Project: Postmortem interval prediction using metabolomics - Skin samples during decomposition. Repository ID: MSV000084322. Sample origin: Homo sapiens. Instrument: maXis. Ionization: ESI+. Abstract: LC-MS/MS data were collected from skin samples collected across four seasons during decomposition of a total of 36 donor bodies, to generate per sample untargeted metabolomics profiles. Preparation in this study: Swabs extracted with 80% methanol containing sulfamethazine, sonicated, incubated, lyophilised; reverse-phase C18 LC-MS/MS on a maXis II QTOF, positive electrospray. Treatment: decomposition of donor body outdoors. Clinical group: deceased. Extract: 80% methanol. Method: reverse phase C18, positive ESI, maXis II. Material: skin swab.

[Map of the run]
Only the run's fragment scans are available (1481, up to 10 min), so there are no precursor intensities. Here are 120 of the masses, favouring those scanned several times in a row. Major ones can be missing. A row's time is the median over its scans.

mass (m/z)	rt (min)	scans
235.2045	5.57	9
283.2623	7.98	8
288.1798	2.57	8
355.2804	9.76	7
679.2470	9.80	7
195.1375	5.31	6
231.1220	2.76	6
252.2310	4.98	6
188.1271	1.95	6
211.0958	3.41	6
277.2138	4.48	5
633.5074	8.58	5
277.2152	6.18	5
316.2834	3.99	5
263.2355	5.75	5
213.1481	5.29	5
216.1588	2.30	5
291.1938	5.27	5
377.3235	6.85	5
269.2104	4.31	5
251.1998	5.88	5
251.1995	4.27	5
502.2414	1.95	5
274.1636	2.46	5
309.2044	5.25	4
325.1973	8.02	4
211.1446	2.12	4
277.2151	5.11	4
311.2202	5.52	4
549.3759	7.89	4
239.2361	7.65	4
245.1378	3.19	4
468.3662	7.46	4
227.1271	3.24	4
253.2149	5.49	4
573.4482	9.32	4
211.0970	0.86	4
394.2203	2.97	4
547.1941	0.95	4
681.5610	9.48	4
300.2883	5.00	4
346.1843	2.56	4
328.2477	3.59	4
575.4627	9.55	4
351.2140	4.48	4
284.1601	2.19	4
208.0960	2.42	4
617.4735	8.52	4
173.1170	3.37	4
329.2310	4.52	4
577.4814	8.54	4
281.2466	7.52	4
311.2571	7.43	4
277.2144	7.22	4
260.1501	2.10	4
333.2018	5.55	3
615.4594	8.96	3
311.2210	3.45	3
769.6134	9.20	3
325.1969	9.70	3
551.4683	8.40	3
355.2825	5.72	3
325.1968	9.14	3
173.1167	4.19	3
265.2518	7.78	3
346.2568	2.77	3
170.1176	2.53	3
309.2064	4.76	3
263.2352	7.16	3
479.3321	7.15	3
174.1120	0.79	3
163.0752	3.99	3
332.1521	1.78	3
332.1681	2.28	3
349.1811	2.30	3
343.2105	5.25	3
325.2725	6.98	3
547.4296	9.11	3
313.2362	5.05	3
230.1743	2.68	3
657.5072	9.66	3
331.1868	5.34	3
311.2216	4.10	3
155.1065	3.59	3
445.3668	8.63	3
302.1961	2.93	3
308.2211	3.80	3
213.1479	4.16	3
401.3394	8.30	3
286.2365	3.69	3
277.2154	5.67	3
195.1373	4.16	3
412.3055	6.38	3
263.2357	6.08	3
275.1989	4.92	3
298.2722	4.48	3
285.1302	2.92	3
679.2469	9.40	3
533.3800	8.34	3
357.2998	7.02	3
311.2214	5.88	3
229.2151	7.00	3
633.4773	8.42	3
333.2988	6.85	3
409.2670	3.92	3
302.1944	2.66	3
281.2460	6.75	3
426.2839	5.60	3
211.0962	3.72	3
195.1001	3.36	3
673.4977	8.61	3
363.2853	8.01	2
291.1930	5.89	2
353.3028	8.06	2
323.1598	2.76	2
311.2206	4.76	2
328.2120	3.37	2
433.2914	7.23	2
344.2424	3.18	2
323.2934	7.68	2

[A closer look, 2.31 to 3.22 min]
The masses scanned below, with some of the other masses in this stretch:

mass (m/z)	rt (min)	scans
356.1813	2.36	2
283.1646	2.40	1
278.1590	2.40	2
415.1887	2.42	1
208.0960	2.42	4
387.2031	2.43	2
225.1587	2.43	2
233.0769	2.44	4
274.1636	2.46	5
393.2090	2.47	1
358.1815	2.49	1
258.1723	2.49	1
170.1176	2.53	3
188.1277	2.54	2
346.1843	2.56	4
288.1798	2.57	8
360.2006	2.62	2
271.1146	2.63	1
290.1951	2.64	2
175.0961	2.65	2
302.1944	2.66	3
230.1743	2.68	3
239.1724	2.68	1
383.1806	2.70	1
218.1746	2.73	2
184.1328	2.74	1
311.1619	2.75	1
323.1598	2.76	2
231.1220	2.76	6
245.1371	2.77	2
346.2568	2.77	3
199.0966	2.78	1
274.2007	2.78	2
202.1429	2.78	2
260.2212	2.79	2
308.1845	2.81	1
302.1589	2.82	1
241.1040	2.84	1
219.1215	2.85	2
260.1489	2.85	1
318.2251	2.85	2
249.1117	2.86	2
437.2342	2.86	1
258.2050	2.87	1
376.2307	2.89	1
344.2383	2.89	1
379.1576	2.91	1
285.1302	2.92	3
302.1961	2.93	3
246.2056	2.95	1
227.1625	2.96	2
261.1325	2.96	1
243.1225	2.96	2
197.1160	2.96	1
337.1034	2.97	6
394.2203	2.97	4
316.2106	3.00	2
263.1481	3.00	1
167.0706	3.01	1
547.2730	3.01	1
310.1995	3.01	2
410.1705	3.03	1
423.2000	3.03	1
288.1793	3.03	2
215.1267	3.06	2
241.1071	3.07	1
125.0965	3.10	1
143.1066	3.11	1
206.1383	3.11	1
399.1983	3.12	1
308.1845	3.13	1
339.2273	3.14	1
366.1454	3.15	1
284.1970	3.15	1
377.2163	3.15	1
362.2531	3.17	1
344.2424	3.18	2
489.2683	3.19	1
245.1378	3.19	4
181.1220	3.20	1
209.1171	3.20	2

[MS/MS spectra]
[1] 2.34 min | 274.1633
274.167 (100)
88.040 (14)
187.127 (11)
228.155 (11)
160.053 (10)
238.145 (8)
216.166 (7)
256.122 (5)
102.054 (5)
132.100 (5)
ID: Tentative composition C13H24NO5+. This scan alone may not settle the call.

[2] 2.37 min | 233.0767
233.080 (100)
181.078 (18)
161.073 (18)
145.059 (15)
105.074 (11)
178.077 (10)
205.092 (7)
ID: Tentative composition C11H14NaO4+. Another ion of the same compound would help confirm this.

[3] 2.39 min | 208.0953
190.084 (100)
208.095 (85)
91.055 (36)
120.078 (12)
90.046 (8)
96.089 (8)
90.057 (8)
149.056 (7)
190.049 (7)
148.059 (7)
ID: Ion formula C11H14NO3+; adduct and structure open. This scan alone may not settle the call.

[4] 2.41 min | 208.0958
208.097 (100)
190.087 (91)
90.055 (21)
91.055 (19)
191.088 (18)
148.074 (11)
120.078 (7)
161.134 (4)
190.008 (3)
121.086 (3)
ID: Likely phenylacetyl-beta-alanine, O=C(O)CCNC(=O)Cc1ccccc1 (C11H13NO3, [M+H]+). (p = 0.77). Class: Carboxylic acids and derivatives.
Candidates for C11H13NO3 [M+H]+, with the chance of each:
  phenylacetyl-beta-alanine, O=C(O)CCNC(=O)Cc1ccccc1: 0.77
  other: 0.23
Assigned peaks:
  90.055: C3H8NO2+
  91.055: C7H7+ benzyl/tropylium
  190.087: C11H12NO2+
  208.097: C11H14NO3+ (precursor)

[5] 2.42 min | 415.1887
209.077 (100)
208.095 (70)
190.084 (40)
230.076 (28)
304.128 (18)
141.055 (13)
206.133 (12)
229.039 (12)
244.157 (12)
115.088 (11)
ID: Tentative composition C22H27N2O6+. Another ion of the same compound would help confirm this. (p = 0.58).
Assigned peaks:
  115.088: C5H11N2O+
  141.055: C7H9O3+
  209.077: C6H13N2O6+

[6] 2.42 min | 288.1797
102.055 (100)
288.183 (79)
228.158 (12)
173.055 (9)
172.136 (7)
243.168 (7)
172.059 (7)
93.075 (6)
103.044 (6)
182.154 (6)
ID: Tentative composition C14H26NO5+. (p = 0.57).
Assigned peaks:
  102.055: C4H8NO2+
  172.059: C7H10NO4+
  182.154: C11H20NO+
  228.158: C12H22NO3+
  288.183: C14H26NO5+ (precursor)

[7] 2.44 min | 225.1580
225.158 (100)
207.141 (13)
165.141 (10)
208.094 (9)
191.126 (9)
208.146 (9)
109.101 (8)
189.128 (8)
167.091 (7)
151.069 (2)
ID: Tentative composition C12H21N2O2+. This scan alone may not settle the call.

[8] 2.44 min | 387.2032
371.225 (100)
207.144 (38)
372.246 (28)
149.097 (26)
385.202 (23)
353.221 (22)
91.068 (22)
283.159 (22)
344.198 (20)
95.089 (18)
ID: Tentative composition C19H31O8+. This scan alone may not settle the call. Some main peaks are unassigned, so the spectrum may be mixed.

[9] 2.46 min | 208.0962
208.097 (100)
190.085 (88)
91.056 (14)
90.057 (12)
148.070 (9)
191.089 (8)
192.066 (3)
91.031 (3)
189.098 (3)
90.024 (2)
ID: Ion C11H14NO3+, likely [M+H]+ of C11H13NO3; structure open. This scan alone may not settle the call. (p = 0.84).
Assigned peaks:
  190.085: C11H12NO2+
  208.097: C11H14NO3+ (precursor)

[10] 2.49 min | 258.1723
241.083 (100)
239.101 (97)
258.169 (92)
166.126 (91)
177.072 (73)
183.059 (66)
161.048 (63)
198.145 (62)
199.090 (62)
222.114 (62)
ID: Tentative composition C13H24NO4+. This scan alone may not settle the call. Some main peaks are unassigned, so the spectrum may be mixed.

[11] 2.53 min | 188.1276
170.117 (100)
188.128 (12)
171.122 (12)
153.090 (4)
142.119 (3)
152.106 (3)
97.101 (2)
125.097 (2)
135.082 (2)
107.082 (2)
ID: Ion C9H18NO3+, likely [M+H]+ of C9H17NO3; structure open. (p = 0.98). Class: Fatty Acyls.
Candidates for C9H17NO3 [M+H]+, with the chance of each:
  9-amino-9-oxononanoic acid, NC(=O)CCCCCCCC(=O)O: 0.31
  3-(2-amino-2-oxoethyl)-5-methylhexanoic acid, CC(C)CC(CC(N)=O)CC(=O)O: 0.05
  other: 0.64
Assigned peaks:
  153.090: C9H13O2+
  170.117: C9H16NO2+
  188.128: C9H18NO3+ (precursor)

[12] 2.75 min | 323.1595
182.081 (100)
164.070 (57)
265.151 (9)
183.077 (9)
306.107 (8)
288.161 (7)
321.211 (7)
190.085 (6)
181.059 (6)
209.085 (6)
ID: Tentative composition C16H23N2O5+. This spectrum alone may not be enough to confirm it. (p = 0.61).
Assigned peaks:
  164.070: C9H10NO2+
  181.059: C8H9N2O3+
  182.081: C9H12NO3+
  183.077: C8H11N2O3+
  190.085: C11H12NO2+

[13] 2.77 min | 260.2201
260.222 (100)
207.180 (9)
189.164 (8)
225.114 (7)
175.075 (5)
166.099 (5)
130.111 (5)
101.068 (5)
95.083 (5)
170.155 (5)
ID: No confident formula. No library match.

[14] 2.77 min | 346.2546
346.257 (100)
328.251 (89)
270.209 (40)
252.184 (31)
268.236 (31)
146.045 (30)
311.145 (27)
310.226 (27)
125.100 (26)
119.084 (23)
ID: Tentative composition C18H36NO5+. This scan alone may not settle the call. Some main peaks are unassigned, so the spectrum may be mixed.

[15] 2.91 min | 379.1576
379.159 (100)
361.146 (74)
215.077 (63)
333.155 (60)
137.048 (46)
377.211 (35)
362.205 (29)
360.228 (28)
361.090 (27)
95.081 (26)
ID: Losses from the precursor: H2O to 361.146, CH2O2 to 333.155. Candidate ion formulas, none certain: C19H25FN2O3P+, score 0.09. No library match.

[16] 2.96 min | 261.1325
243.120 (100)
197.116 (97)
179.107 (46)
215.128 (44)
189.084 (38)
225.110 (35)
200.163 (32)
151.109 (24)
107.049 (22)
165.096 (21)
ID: Tentative composition C12H21O6+.

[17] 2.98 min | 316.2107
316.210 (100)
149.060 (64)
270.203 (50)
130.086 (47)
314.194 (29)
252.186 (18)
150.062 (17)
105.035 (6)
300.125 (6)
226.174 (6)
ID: Tentative composition C16H30NO5+. This scan alone may not settle the call. (p = 0.67).
Assigned peaks:
  105.035: C7H5O+
  130.086: C6H12NO2+
  149.060: C9H9O2+
  316.210: C16H30NO5+ (precursor)

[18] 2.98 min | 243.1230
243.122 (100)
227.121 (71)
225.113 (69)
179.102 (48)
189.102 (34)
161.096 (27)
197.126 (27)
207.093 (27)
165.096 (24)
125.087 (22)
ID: Tentative composition C12H19O5+. This scan alone may not settle the call. Some main peaks are unassigned, so the spectrum may be mixed.

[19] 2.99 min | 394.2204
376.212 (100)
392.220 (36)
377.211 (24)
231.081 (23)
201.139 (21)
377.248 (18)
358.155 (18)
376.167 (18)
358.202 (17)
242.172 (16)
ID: Losses from the precursor: H2O to 376.212, 2 H2O to 358.202. No confident formula. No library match.

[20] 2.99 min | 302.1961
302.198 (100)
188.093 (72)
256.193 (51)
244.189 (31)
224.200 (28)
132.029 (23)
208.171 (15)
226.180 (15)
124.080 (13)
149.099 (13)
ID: Tentative composition C15H28NO5+.

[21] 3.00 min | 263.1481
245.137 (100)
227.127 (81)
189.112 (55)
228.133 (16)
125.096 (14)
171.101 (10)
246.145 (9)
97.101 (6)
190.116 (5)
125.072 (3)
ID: Tentatively the lipid MG 9:1;O2 (C12H22O6, [M+H]+). (p = 0.51).
Assigned peaks:
  97.101: C7H13+
  125.096: C8H13O+
  171.101: C9H15O3+
  189.112: C9H17O4+
  227.127: C12H19O4+
  245.137: C12H21O5+

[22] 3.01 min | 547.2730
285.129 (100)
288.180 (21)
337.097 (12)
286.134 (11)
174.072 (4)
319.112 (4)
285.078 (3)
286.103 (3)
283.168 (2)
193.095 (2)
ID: Comes out with scan 21, and the two masses fit one molecule, C12H22O6, as [M+H]+ there and [2M+Na]+ here. The ion is then C24H44NaO12+.

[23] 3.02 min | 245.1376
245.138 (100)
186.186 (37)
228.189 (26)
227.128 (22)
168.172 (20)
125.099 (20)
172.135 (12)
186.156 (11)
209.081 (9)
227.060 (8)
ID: Tentative composition C12H21O5+. This scan alone may not settle the call.

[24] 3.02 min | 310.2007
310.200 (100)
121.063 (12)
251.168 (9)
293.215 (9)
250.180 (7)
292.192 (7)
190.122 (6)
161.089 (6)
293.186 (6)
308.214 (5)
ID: Tentative composition C17H28NO4+. This scan alone may not settle the call.

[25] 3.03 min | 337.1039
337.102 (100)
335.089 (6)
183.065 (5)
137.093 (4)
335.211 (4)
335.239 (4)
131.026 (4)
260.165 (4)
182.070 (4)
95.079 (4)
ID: Tentative composition C18H18NaO5+. Another ion of the same compound would help confirm this.

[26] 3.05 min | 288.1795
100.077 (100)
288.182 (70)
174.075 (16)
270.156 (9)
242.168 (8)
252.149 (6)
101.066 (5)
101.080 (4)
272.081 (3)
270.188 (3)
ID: Tentative composition C14H26NO5+. This scan alone may not settle the call. (p = 0.72).
Candidates for C14H25NO5 [M+H]+, with the chance of each:
  O=C(O)CCCCCCCC(=O)NCCCCC(=O)O (in silico): 0.13
  other: 0.87
Assigned peaks:
  100.077: C5H10NO+
  174.075: C7H12NO4+
  288.182: C14H26NO5+ (precursor)

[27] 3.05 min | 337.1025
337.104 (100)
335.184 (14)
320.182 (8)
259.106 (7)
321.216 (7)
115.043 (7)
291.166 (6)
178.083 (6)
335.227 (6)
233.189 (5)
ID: Tentative composition C18H18NaO5+. Another ion of the same compound would help confirm this.

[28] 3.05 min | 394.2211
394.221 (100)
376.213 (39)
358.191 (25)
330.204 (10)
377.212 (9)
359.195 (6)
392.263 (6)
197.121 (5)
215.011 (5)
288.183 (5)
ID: Losses from the precursor: H2O to 376.213, CH2O2 + H2O to 330.204. No confident formula. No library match.

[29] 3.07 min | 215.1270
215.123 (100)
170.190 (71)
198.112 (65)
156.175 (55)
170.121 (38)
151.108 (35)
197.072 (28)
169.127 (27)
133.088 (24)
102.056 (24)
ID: No confident formula. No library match.

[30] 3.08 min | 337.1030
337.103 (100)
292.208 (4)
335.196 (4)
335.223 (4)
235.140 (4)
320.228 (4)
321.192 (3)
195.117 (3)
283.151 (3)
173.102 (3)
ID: Tentative composition C18H18NaO5+. This scan alone may not settle the call.

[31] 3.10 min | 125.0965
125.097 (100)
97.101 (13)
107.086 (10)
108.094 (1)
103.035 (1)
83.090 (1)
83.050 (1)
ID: Ion formula C8H13O+; adduct and structure open. (p = 1.00).
Assigned peaks:
  83.050: C5H7O+
  97.101: C7H13+
  107.086: C8H11+
  125.097: C8H13O+ (precursor)

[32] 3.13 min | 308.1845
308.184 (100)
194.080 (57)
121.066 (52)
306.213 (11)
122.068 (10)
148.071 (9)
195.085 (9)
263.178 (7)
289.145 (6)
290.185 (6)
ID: Ion C17H26NO4+, likely [M+H]+ of C17H25NO4; structure open. (p = 0.70).
Assigned peaks:
  121.066: C8H9O+
  194.080: C10H12NO3+
  308.184: C17H26NO4+ (precursor)

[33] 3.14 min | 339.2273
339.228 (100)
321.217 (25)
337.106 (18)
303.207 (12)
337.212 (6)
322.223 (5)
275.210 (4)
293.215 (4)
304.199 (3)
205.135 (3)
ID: Losses from the precursor: H2O to 321.217, 2 H2O to 303.207, CH2O2 + H2O to 275.210. No confident formula. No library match.

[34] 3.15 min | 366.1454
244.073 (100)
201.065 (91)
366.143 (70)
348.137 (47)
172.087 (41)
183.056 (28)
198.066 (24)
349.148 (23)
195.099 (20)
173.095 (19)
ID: Losses from the precursor: H2O to 348.137. Candidate ion formulas, none certain: C17H24N3O4S+, score 0.18. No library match.

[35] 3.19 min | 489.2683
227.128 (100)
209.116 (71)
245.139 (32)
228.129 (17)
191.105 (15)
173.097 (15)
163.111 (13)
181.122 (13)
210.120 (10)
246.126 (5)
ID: Ion formula C24H41O10+; adduct and structure open. (p = 0.99).
Assigned peaks:
  163.111: C11H15O+
  173.097: C12H13O+
  181.122: C11H17O2+
  191.105: C12H15O2+
  209.116: C12H17O3+
  227.128: C12H19O4+
  245.139: C12H21O5+

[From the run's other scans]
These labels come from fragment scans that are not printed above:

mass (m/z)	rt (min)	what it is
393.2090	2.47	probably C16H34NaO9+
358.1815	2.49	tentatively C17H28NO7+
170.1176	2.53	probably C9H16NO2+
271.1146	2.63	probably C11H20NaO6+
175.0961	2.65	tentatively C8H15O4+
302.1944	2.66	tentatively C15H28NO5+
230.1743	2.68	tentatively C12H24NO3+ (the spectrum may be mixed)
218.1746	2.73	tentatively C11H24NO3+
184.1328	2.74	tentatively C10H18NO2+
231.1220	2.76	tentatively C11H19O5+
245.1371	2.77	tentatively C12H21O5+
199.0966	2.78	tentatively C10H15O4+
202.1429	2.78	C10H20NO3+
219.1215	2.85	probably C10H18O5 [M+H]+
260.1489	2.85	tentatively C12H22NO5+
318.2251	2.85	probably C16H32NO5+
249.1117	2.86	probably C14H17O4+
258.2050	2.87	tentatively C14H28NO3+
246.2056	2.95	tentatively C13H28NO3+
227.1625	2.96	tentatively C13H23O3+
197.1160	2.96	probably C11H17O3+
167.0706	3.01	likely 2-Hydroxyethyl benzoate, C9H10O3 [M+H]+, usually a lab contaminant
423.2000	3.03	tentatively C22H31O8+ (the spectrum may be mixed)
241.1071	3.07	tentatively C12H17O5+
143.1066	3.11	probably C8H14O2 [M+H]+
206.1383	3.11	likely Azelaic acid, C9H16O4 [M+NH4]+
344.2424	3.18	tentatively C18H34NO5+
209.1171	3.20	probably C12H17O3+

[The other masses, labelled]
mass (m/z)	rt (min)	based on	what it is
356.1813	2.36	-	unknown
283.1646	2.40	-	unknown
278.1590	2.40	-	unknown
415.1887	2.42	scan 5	tentatively C22H27N2O6+
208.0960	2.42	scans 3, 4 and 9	likely phenylacetyl-beta-alanine, C11H13NO3 [M+H]+
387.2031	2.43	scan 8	tentatively C19H31O8+ (the spectrum may be mixed)
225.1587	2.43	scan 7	tentatively C12H21N2O2+
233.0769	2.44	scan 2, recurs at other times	tentatively C11H14NaO4+ (perhaps background, or a peak's tail)
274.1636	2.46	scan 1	tentatively C13H24NO5+
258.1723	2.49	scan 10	tentatively C13H24NO4+ (the spectrum may be mixed)
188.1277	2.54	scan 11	probably C9H17NO3 [M+H]+
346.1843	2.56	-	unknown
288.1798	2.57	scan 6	tentatively C14H26NO5+
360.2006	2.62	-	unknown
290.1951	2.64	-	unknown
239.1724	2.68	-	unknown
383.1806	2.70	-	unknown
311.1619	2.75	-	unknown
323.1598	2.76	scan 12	tentatively C16H23N2O5+
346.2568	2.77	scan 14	tentatively C18H36NO5+ (the spectrum may be mixed)
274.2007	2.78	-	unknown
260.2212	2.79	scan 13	unknown
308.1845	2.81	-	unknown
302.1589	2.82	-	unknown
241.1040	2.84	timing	probably [M+Na]+ of the molecule that gives 219.1215 (C10H18O5)
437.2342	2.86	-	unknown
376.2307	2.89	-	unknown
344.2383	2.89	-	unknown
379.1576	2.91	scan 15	unknown
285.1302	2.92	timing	probably [M+Na]+ of the molecule that gives 263.1481 (tentatively MG 9:1;O2)
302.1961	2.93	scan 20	tentatively C15H28NO5+
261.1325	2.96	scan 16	tentatively C12H21O6+
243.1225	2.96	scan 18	tentatively C12H19O5+ (the spectrum may be mixed)
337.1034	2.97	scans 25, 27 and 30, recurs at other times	tentatively C18H18NaO5+ (perhaps background, or a peak's tail)
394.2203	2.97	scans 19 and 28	unknown
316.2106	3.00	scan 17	tentatively C16H30NO5+
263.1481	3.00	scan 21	tentatively MG 9:1;O2, C12H22O6 [M+H]+
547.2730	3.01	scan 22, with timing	probably [2M+Na]+ of the molecule that gives 263.1481 (tentatively MG 9:1;O2)
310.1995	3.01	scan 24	tentatively C17H28NO4+
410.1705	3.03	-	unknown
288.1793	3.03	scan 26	tentatively C14H26NO5+
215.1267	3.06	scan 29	unknown
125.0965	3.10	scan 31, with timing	probably [M+H-H2O]+ of the molecule that gives 143.1066 (C8H14O2)
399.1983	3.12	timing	probably [2M+Na]+ of the molecule that gives 206.1383 (likely Azelaic acid)
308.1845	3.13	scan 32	probably C17H25NO4 [M+H]+
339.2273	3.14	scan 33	unknown
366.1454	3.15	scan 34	unknown
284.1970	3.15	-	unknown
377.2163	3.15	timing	probably [2M+H]+ of the molecule that gives 206.1383 (likely Azelaic acid)
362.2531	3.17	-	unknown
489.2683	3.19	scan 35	C24H41O10+
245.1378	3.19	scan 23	tentatively C12H21O5+
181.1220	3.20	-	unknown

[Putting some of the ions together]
- At 2.85 min, 2 masses probably come from one molecule, C10H18O5: 219.1215 [M+H]+ and 241.1040 [M+Na]+.
- At 3.00 min, 3 masses probably come from one molecule, tentatively MG 9:1;O2 (C12H22O6): 263.1481 [M+H]+, 285.1302 [M+Na]+ and 547.2730 [2M+Na]+.
- At 3.11 min, 2 masses probably come from one molecule, C8H14O2: 143.1066 [M+H]+ and 125.0965 [M+H-H2O]+.
- At 3.11 min, 3 masses probably come from one molecule, likely Azelaic acid (C9H16O4): 206.1383 [M+NH4]+, 377.2163 [2M+H]+ and 399.1983 [2M+Na]+.